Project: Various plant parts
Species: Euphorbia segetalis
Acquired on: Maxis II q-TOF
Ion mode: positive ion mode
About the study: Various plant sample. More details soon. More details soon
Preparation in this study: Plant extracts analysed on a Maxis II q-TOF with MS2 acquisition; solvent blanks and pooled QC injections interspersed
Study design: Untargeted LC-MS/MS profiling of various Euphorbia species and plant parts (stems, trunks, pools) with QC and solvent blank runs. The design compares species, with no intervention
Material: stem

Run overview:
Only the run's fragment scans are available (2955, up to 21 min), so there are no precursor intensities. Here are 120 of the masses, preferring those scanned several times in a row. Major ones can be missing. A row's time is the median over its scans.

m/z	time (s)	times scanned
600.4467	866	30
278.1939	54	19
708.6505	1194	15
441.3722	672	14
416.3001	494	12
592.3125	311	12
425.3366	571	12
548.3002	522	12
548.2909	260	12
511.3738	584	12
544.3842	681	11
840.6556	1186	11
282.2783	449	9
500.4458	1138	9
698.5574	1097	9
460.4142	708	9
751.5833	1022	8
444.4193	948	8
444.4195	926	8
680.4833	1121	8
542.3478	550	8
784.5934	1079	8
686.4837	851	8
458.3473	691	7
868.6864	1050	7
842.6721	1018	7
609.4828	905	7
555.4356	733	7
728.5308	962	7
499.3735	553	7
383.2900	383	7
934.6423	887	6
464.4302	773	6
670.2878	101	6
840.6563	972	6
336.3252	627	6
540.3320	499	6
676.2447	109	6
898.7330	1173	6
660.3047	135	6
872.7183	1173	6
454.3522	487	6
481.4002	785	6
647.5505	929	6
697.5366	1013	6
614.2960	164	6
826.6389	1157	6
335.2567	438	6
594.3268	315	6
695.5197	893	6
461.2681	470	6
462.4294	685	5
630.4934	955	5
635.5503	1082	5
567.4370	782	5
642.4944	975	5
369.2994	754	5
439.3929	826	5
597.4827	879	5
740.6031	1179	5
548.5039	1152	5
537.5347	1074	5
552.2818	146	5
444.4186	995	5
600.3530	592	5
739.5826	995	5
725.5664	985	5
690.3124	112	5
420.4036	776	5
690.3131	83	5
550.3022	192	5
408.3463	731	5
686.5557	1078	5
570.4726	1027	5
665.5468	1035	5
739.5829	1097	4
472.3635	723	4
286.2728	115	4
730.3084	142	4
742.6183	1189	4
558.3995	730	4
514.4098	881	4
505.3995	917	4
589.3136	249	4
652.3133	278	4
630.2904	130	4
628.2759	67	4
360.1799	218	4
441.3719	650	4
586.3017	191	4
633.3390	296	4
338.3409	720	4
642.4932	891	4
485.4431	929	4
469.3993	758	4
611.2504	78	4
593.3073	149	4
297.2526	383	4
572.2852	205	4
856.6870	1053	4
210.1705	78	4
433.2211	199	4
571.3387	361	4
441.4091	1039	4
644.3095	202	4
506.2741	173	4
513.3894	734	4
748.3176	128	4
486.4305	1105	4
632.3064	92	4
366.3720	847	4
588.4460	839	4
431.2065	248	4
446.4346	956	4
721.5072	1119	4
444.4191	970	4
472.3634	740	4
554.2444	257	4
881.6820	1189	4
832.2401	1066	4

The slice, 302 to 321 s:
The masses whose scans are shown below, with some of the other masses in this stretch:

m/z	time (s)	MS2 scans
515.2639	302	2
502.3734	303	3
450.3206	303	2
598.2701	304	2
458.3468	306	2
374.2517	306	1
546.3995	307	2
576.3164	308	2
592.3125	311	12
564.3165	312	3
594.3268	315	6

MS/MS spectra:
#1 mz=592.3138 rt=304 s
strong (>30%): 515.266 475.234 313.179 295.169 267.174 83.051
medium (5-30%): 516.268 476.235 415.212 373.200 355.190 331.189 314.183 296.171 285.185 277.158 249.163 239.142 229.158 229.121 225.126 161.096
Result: Likely formula C31H42O10 ([M+NH4]+, ion C31H46NO10+).
Fragment ions:
m/z 515.266 C29H39O8+ (C2H7NO2 lost)
m/z 475.234 C26H35O8+
m/z 415.212 C24H31O6+
m/z 373.200 C22H29O5+
m/z 355.190 C22H27O4+
m/z 331.189 C20H27O4+
m/z 313.179 C20H25O3+
m/z 295.169 C20H23O2+
m/z 285.185 C19H25O2+
m/z 277.158 C20H21O+
m/z 267.174 C19H23O+
m/z 249.163 C19H21+
m/z 239.142 C17H19O+
m/z 229.158 C16H21O+
m/z 229.121 C15H17O2+
m/z 225.126 C16H17O+
m/z 161.096 C11H13O+

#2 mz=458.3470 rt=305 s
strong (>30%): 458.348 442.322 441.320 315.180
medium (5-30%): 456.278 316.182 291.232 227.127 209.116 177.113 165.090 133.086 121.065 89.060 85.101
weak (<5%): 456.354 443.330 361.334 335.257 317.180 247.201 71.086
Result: [M+NH4]+ of C25H44O6; a weak lead is CCCCCCC(C)(C)c1ccc(OCCOCCOCCOCCOCCO)cc1 or something close to it.
Fragment ions:
m/z 458.348 precursor
m/z 441.320 C25H45O6+ (NH3 lost)
m/z 315.180 C16H27O6+
m/z 227.127 C12H19O4+
m/z 209.116 C12H17O3+
m/z 165.090 C10H13O2+
m/z 121.065 C8H9O+
m/z 85.101 C6H13+
Chance of each structure for C25H44O6 [M+NH4]+:
CCCCCCC(C)(C)c1ccc(OCCOCCOCCOCCOCCO)cc1, p=30%
CCCCCCCCCc1ccc(OCCOCCOCCOCCOCCO)cc1, p=6%
CCC(C)CCC(CC)c1ccc(OCCOCCOCCOCCOCCO)cc1, p=4%
CCCCCC(C)(CC)c1ccc(OCCOCCOCCOCCOCCO)cc1, p=4%
none of these, p=56%

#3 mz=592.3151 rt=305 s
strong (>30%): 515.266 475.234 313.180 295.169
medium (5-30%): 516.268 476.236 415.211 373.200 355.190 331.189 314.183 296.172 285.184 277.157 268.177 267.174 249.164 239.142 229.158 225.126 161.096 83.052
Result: Likely formula C31H42O10 ([M+NH4]+, ion C31H46NO10+).
Fragment ions:
m/z 515.266 C29H39O8+ (C2H7NO2 lost)
m/z 475.234 C26H35O8+
m/z 415.211 C24H31O6+
m/z 373.200 C22H29O5+
m/z 355.190 C22H27O4+
m/z 331.189 C20H27O4+
m/z 313.180 C20H25O3+
m/z 295.169 C20H23O2+
m/z 285.184 C19H25O2+
m/z 277.157 C20H21O+
m/z 267.174 C19H23O+
m/z 249.164 C19H21+
m/z 239.142 C17H19O+
m/z 229.158 C16H21O+
m/z 225.126 C16H17O+
m/z 161.096 C11H13O+

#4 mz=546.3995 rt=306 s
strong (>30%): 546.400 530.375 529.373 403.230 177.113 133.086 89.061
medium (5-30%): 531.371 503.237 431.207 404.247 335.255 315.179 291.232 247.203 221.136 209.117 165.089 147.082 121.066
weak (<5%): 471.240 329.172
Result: Likely formula C29H52O8 ([M+NH4]+, ion C29H56NO8+).
Fragment ions:
m/z 546.400 precursor
m/z 529.373 C29H53O8+ (NH3 lost)
m/z 403.230 C20H35O8+
m/z 315.179 C16H27O6+
m/z 291.232 C19H31O2+
m/z 247.203 C17H27O+
m/z 209.117 C12H17O3+
m/z 165.089 C10H13O2+
m/z 147.082 C10H11O+
m/z 121.066 C8H9O+
Chance of each structure for C29H52O8 [M+NH4]+:
CCCCCCC(C)(C)c1ccc(OCCOCCOCCOCCOCCOCCOCCO)cc1, p=15%
CCCCCCCCCc1ccc(OCCOCCOCCOCCOCCOCCOCCO)cc1, p=15%
CCC(C)CCC(CC)c1ccc(OCCOCCOCCOCCOCCOCCOCCO)cc1, p=5%
CC(C)CCCCCCc1ccc(OCCOCCOCCOCCOCCOCCOCCO)cc1, p=4%
none of these, p=61%

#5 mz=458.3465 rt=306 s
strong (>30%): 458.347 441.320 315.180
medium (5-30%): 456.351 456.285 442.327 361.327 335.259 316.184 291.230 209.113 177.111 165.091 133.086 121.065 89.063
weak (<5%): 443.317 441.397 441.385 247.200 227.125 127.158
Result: [M+NH4]+ of C25H44O6; a weak lead is CCCCCCC(C)(C)c1ccc(OCCOCCOCCOCCOCCO)cc1 or something close to it. Class: Benzene and substituted derivatives.
Fragment ions:
m/z 458.347 precursor
m/z 441.320 C25H45O6+ (NH3 lost)
m/z 361.327 C21H45O4+ (C4H3NO2 lost)
m/z 315.180 C16H27O6+
m/z 227.125 C12H19O4+
m/z 165.091 C10H13O2+
m/z 121.065 C8H9O+
Chance of each structure for C25H44O6 [M+NH4]+:
CCCCCCC(C)(C)c1ccc(OCCOCCOCCOCCOCCO)cc1, p=30%
CCCCCCCCCc1ccc(OCCOCCOCCOCCOCCO)cc1, p=6%
CCC(C)CCC(CC)c1ccc(OCCOCCOCCOCCOCCO)cc1, p=4%
CCCCCC(C)(CC)c1ccc(OCCOCCOCCOCCOCCO)cc1, p=4%
none of these, p=56%

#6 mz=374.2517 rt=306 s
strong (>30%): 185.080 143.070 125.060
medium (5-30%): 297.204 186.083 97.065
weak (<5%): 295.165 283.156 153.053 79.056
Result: Likely formula C19H32O6 ([M+NH4]+, ion C19H36NO6+).
Fragment ions:
m/z 297.204 C17H29O4+ (C2H7NO2 lost)
m/z 185.080 C9H13O4+
m/z 143.070 C7H11O3+
m/z 125.060 C7H9O2+
m/z 97.065 C6H9O+

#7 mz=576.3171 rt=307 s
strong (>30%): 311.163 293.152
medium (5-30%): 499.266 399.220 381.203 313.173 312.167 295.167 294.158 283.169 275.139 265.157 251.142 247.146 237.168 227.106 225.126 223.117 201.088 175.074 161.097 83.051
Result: Likely formula C31H42O9 ([M+NH4]+, ion C31H46NO9+). Class: Prenol lipids.
Fragment ions:
m/z 499.266 C29H39O7+ (C2H7NO2 lost)
m/z 399.220 C24H31O5+
m/z 381.203 C24H29O4+
m/z 311.163 C20H23O3+
m/z 295.167 C20H23O2+
m/z 293.152 C20H21O2+
m/z 283.169 C19H23O2+
m/z 265.157 C19H21O+
m/z 251.142 C18H19O+
m/z 247.146 C19H19+
m/z 237.168 C11H25O5+
m/z 227.106 C15H15O2+
m/z 225.126 C16H17O+
m/z 223.117 C9H19O6+
m/z 175.074 C11H11O2+
m/z 161.097 C11H13O+

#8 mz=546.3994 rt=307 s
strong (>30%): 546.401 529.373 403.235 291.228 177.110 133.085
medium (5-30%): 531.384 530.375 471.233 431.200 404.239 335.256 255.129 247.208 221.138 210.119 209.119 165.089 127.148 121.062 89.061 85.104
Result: Likely formula C29H52O8 ([M+NH4]+, ion C29H56NO8+).
Fragment ions:
m/z 546.401 precursor
m/z 529.373 C29H53O8+ (NH3 lost)
m/z 403.235 C20H35O8+
m/z 291.228 C19H31O2+
m/z 165.089 C10H13O2+
m/z 127.148 C9H19+
Chance of each structure for C29H52O8 [M+NH4]+:
CCCCCCC(C)(C)c1ccc(OCCOCCOCCOCCOCCOCCOCCO)cc1, p=15%
CCCCCCCCCc1ccc(OCCOCCOCCOCCOCCOCCOCCO)cc1, p=15%
CCC(C)CCC(CC)c1ccc(OCCOCCOCCOCCOCCOCCOCCO)cc1, p=5%
CC(C)CCCCCCc1ccc(OCCOCCOCCOCCOCCOCCOCCO)cc1, p=4%
none of these, p=61%

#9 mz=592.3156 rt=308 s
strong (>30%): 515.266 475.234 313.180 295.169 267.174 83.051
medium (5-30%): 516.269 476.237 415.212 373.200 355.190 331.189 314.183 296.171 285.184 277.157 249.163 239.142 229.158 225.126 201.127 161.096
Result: Likely formula C31H42O10 ([M+NH4]+, ion C31H46NO10+).
Fragment ions:
m/z 515.266 C29H39O8+ (C2H7NO2 lost)
m/z 475.234 C26H35O8+
m/z 415.212 C24H31O6+
m/z 373.200 C22H29O5+
m/z 355.190 C22H27O4+
m/z 331.189 C20H27O4+
m/z 313.180 C20H25O3+
m/z 295.169 C20H23O2+
m/z 285.184 C19H25O2+
m/z 277.157 C20H21O+
m/z 267.174 C19H23O+
m/z 249.163 C19H21+
m/z 239.142 C17H19O+
m/z 229.158 C16H21O+
m/z 225.126 C16H17O+
m/z 201.127 C14H17O+
m/z 161.096 C11H13O+

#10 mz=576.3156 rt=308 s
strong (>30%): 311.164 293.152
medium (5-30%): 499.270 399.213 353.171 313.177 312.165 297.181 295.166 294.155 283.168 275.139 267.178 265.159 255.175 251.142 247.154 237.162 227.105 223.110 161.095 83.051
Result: Likely formula C31H42O9 ([M+NH4]+, ion C31H46NO9+).
Fragment ions:
m/z 499.270 C29H39O7+ (C2H7NO2 lost)
m/z 399.213 C24H31O5+
m/z 353.171 C22H25O4+
m/z 313.177 C20H25O3+
m/z 311.164 C20H23O3+
m/z 295.166 C20H23O2+
m/z 293.152 C20H21O2+
m/z 283.168 C19H23O2+
m/z 267.178 C12H27O6+
m/z 265.159 C19H21O+
m/z 255.175 C18H23O+
m/z 251.142 C18H19O+
m/z 247.154 C12H23O5+
m/z 237.162 C18H21+
m/z 227.105 C15H15O2+
m/z 223.110 C16H15O+
m/z 161.095 C11H13O+
m/z 83.051 C5H7O+

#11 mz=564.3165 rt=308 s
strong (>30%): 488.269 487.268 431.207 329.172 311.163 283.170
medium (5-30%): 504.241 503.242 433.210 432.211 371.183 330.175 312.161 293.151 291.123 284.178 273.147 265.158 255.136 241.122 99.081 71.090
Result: Likely formula C30H42O9 ([M+NH4]+, ion C30H46NO9+).
Fragment ions:
m/z 487.268 C28H39O7+ (C2H7NO2 lost)
m/z 431.207 C24H31O7+
m/z 371.183 C22H27O5+
m/z 329.172 C20H25O4+
m/z 311.163 C20H23O3+
m/z 293.151 C20H21O2+
m/z 291.123 C16H19O5+
m/z 283.170 C19H23O2+
m/z 273.147 C17H21O3+
m/z 265.158 C19H21O+
m/z 255.136 C17H19O2+
m/z 241.122 C16H17O2+
m/z 99.081 C6H11O+

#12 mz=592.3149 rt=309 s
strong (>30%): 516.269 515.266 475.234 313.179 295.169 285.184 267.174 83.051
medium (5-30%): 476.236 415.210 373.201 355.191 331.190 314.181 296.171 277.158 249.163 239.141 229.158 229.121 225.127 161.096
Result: Likely formula C31H42O10 ([M+NH4]+, ion C31H46NO10+).
Fragment ions:
m/z 515.266 C29H39O8+ (C2H7NO2 lost)
m/z 475.234 C26H35O8+
m/z 415.210 C24H31O6+
m/z 373.201 C22H29O5+
m/z 355.191 C22H27O4+
m/z 331.190 C20H27O4+
m/z 313.179 C20H25O3+
m/z 295.169 C20H23O2+
m/z 285.184 C19H25O2+
m/z 277.158 C20H21O+
m/z 267.174 C19H23O+
m/z 249.163 C19H21+
m/z 239.141 C17H19O+
m/z 229.158 C16H21O+
m/z 229.121 C15H17O2+
m/z 225.127 C16H17O+
m/z 161.096 C11H13O+

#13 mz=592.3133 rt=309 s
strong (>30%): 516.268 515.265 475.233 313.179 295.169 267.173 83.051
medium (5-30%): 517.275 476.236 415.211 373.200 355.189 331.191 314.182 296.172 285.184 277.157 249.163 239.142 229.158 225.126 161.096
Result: Likely formula C31H42O10 ([M+NH4]+, ion C31H46NO10+).
Fragment ions:
m/z 517.275 C29H41O8+ (C2H5NO2 lost)
m/z 515.265 C29H39O8+ (C2H7NO2 lost)
m/z 475.233 C26H35O8+
m/z 415.211 C24H31O6+
m/z 373.200 C22H29O5+
m/z 355.189 C22H27O4+
m/z 331.191 C20H27O4+
m/z 313.179 C20H25O3+
m/z 295.169 C20H23O2+
m/z 285.184 C19H25O2+
m/z 277.157 C20H21O+
m/z 267.173 C19H23O+
m/z 249.163 C19H21+
m/z 239.142 C17H19O+
m/z 229.158 C16H21O+
m/z 225.126 C16H17O+
m/z 161.096 C11H13O+

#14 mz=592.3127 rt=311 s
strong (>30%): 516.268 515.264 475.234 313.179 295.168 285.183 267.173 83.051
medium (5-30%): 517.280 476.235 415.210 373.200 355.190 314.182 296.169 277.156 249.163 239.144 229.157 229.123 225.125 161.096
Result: Likely formula C31H42O10 ([M+NH4]+, ion C31H46NO10+).
Fragment ions:
m/z 517.280 C29H41O8+ (C2H5NO2 lost)
m/z 515.264 C29H39O8+ (C2H7NO2 lost)
m/z 475.234 C26H35O8+
m/z 415.210 C24H31O6+
m/z 373.200 C22H29O5+
m/z 355.190 C22H27O4+
m/z 313.179 C20H25O3+
m/z 295.168 C20H23O2+
m/z 285.183 C19H25O2+
m/z 277.156 C20H21O+
m/z 267.173 C19H23O+
m/z 249.163 C19H21+
m/z 239.144 C17H19O+
m/z 229.157 C16H21O+
m/z 229.123 C15H17O2+
m/z 225.125 C16H17O+
m/z 161.096 C11H13O+

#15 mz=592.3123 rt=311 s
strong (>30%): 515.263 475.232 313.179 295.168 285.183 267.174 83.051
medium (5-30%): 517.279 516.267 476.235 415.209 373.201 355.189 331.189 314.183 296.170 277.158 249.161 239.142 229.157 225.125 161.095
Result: Likely formula C31H42O10 ([M+NH4]+, ion C31H46NO10+).
Fragment ions:
m/z 517.279 C29H41O8+ (C2H5NO2 lost)
m/z 515.263 C29H39O8+ (C2H7NO2 lost)
m/z 475.232 C26H35O8+
m/z 415.209 C24H31O6+
m/z 373.201 C22H29O5+
m/z 355.189 C22H27O4+
m/z 331.189 C20H27O4+
m/z 313.179 C20H25O3+
m/z 295.168 C20H23O2+
m/z 285.183 C19H25O2+
m/z 277.158 C20H21O+
m/z 267.174 C19H23O+
m/z 249.161 C19H21+
m/z 239.142 C17H19O+
m/z 229.157 C16H21O+
m/z 225.125 C16H17O+
m/z 161.095 C11H13O+

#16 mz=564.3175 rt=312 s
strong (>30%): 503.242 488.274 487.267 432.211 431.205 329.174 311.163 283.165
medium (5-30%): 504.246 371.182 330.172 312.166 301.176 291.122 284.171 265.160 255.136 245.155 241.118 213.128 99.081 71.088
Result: Likely formula C30H42O9 ([M+NH4]+, ion C30H46NO9+). Class: Prenol lipids.
Fragment ions:
m/z 487.267 C28H39O7+ (C2H7NO2 lost)
m/z 431.205 C24H31O7+
m/z 371.182 C22H27O5+
m/z 329.174 C20H25O4+
m/z 311.163 C20H23O3+
m/z 301.176 C19H25O3+
m/z 291.122 C16H19O5+
m/z 283.165 C19H23O2+
m/z 265.160 C19H21O+
m/z 255.136 C17H19O2+
m/z 245.155 C16H21O2+
m/z 213.128 C15H17O+
m/z 99.081 C6H11O+

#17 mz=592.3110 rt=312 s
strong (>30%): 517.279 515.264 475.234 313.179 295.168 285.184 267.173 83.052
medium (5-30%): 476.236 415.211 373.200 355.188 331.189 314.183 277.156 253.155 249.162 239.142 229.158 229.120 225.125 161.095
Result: Likely formula C31H42O10 ([M+NH4]+, ion C31H46NO10+).
Fragment ions:
m/z 517.279 C29H41O8+ (C2H5NO2 lost)
m/z 515.264 C29H39O8+ (C2H7NO2 lost)
m/z 475.234 C26H35O8+
m/z 415.211 C24H31O6+
m/z 373.200 C22H29O5+
m/z 355.188 C22H27O4+
m/z 331.189 C20H27O4+
m/z 313.179 C20H25O3+
m/z 295.168 C20H23O2+
m/z 285.184 C19H25O2+
m/z 277.156 C20H21O+
m/z 267.173 C19H23O+
m/z 253.155 C18H21O+
m/z 249.162 C19H21+
m/z 239.142 C17H19O+
m/z 229.158 C16H21O+
m/z 229.120 C15H17O2+
m/z 225.125 C16H17O+
m/z 161.095 C11H13O+

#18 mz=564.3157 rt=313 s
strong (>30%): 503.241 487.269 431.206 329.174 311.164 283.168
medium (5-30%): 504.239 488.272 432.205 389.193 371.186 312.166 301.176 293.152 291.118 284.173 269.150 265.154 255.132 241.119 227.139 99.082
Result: Likely formula C30H42O9 ([M+NH4]+, ion C30H46NO9+). Class: Prenol lipids.
Fragment ions:
m/z 487.269 C28H39O7+ (C2H7NO2 lost)
m/z 432.205 C23H30NO7+
m/z 431.206 C24H31O7+
m/z 389.193 C22H29O6+
m/z 371.186 C22H27O5+
m/z 329.174 C20H25O4+
m/z 311.164 C20H23O3+
m/z 301.176 C19H25O3+
m/z 293.152 C20H21O2+
m/z 291.118 C23H15+
m/z 283.168 C19H23O2+
m/z 241.119 C16H17O2+
m/z 99.082 C6H11O+

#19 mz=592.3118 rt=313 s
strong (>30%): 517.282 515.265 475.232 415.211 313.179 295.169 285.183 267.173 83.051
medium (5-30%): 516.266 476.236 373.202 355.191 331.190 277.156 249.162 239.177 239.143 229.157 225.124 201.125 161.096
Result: Likely formula C31H42O10 ([M+NH4]+, ion C31H46NO10+).
Fragment ions:
m/z 517.282 C29H41O8+ (C2H5NO2 lost)
m/z 515.265 C29H39O8+ (C2H7NO2 lost)
m/z 475.232 C26H35O8+
m/z 415.211 C24H31O6+
m/z 355.191 C22H27O4+
m/z 331.190 C20H27O4+
m/z 313.179 C20H25O3+
m/z 295.169 C20H23O2+
m/z 285.183 C19H25O2+
m/z 277.156 C20H21O+
m/z 267.173 C19H23O+
m/z 249.162 C19H21+
m/z 239.177 C18H23+
m/z 239.143 C17H19O+
m/z 229.157 C16H21O+
m/z 225.124 C16H17O+
m/z 201.125 C14H17O+
m/z 161.096 C11H13O+

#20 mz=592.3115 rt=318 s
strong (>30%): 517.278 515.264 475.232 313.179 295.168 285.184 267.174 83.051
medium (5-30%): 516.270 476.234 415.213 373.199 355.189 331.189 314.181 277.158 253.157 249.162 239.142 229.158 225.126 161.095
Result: Likely formula C31H42O10 ([M+NH4]+, ion C31H46NO10+).
Fragment ions:
m/z 517.278 C29H41O8+ (C2H5NO2 lost)
m/z 515.264 C29H39O8+ (C2H7NO2 lost)
m/z 475.232 C26H35O8+
m/z 415.213 C24H31O6+
m/z 373.199 C22H29O5+
m/z 355.189 C22H27O4+
m/z 331.189 C20H27O4+
m/z 313.179 C20H25O3+
m/z 295.168 C20H23O2+
m/z 285.184 C19H25O2+
m/z 277.158 C20H21O+
m/z 267.174 C19H23O+
m/z 253.157 C18H21O+
m/z 249.162 C19H21+
m/z 239.142 C17H19O+
m/z 229.158 C16H21O+
m/z 225.126 C16H17O+
m/z 161.095 C11H13O+
m/z 83.051 C5H7O+

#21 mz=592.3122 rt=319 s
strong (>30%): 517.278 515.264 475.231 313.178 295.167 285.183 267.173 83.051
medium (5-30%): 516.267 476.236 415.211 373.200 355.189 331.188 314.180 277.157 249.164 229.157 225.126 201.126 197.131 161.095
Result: Likely formula C31H42O10 ([M+NH4]+, ion C31H46NO10+).
Fragment ions:
m/z 517.278 C29H41O8+ (C2H5NO2 lost)
m/z 515.264 C29H39O8+ (C2H7NO2 lost)
m/z 475.231 C26H35O8+
m/z 415.211 C24H31O6+
m/z 373.200 C22H29O5+
m/z 355.189 C22H27O4+
m/z 331.188 C20H27O4+
m/z 313.178 C20H25O3+
m/z 295.167 C20H23O2+
m/z 285.183 C19H25O2+
m/z 277.157 C20H21O+
m/z 267.173 C19H23O+
m/z 249.164 C19H21+
m/z 229.157 C16H21O+
m/z 225.126 C16H17O+
m/z 201.126 C14H17O+
m/z 197.131 C15H17+
m/z 161.095 C11H13O+

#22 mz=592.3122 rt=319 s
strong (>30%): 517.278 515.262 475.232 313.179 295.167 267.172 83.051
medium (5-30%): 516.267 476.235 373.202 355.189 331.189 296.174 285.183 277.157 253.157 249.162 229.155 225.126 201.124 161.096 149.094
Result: Likely formula C31H42O10 ([M+NH4]+, ion C31H46NO10+).
Fragment ions:
m/z 517.278 C29H41O8+ (C2H5NO2 lost)
m/z 515.262 C29H39O8+ (C2H7NO2 lost)
m/z 475.232 C26H35O8+
m/z 355.189 C22H27O4+
m/z 331.189 C20H27O4+
m/z 313.179 C20H25O3+
m/z 295.167 C20H23O2+
m/z 285.183 C19H25O2+
m/z 277.157 C20H21O+
m/z 267.172 C19H23O+
m/z 253.157 C18H21O+
m/z 249.162 C19H21+
m/z 225.126 C16H17O+
m/z 161.096 C11H13O+
m/z 149.094 C10H13O+

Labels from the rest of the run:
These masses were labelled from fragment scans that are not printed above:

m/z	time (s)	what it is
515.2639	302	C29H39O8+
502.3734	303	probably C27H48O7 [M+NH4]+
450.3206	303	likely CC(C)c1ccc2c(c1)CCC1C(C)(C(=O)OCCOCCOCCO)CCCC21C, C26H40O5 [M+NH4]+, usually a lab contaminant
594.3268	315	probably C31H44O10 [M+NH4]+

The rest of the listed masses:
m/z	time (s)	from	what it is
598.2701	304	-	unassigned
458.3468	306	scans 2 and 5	tentatively CCCCCCC(C)(C)c1ccc(OCCOCCOCCOCCOCCO)cc1 or an isomer, C25H44O6 [M+NH4]+, usually a lab contaminant
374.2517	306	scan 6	probably C19H32O6 [M+NH4]+
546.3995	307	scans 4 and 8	probably C29H52O8 [M+NH4]+
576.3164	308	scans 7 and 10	probably C31H42O9 [M+NH4]+
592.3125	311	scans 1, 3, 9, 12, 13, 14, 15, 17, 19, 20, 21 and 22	probably C31H42O10 [M+NH4]+
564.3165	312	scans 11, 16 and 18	probably C30H42O9 [M+NH4]+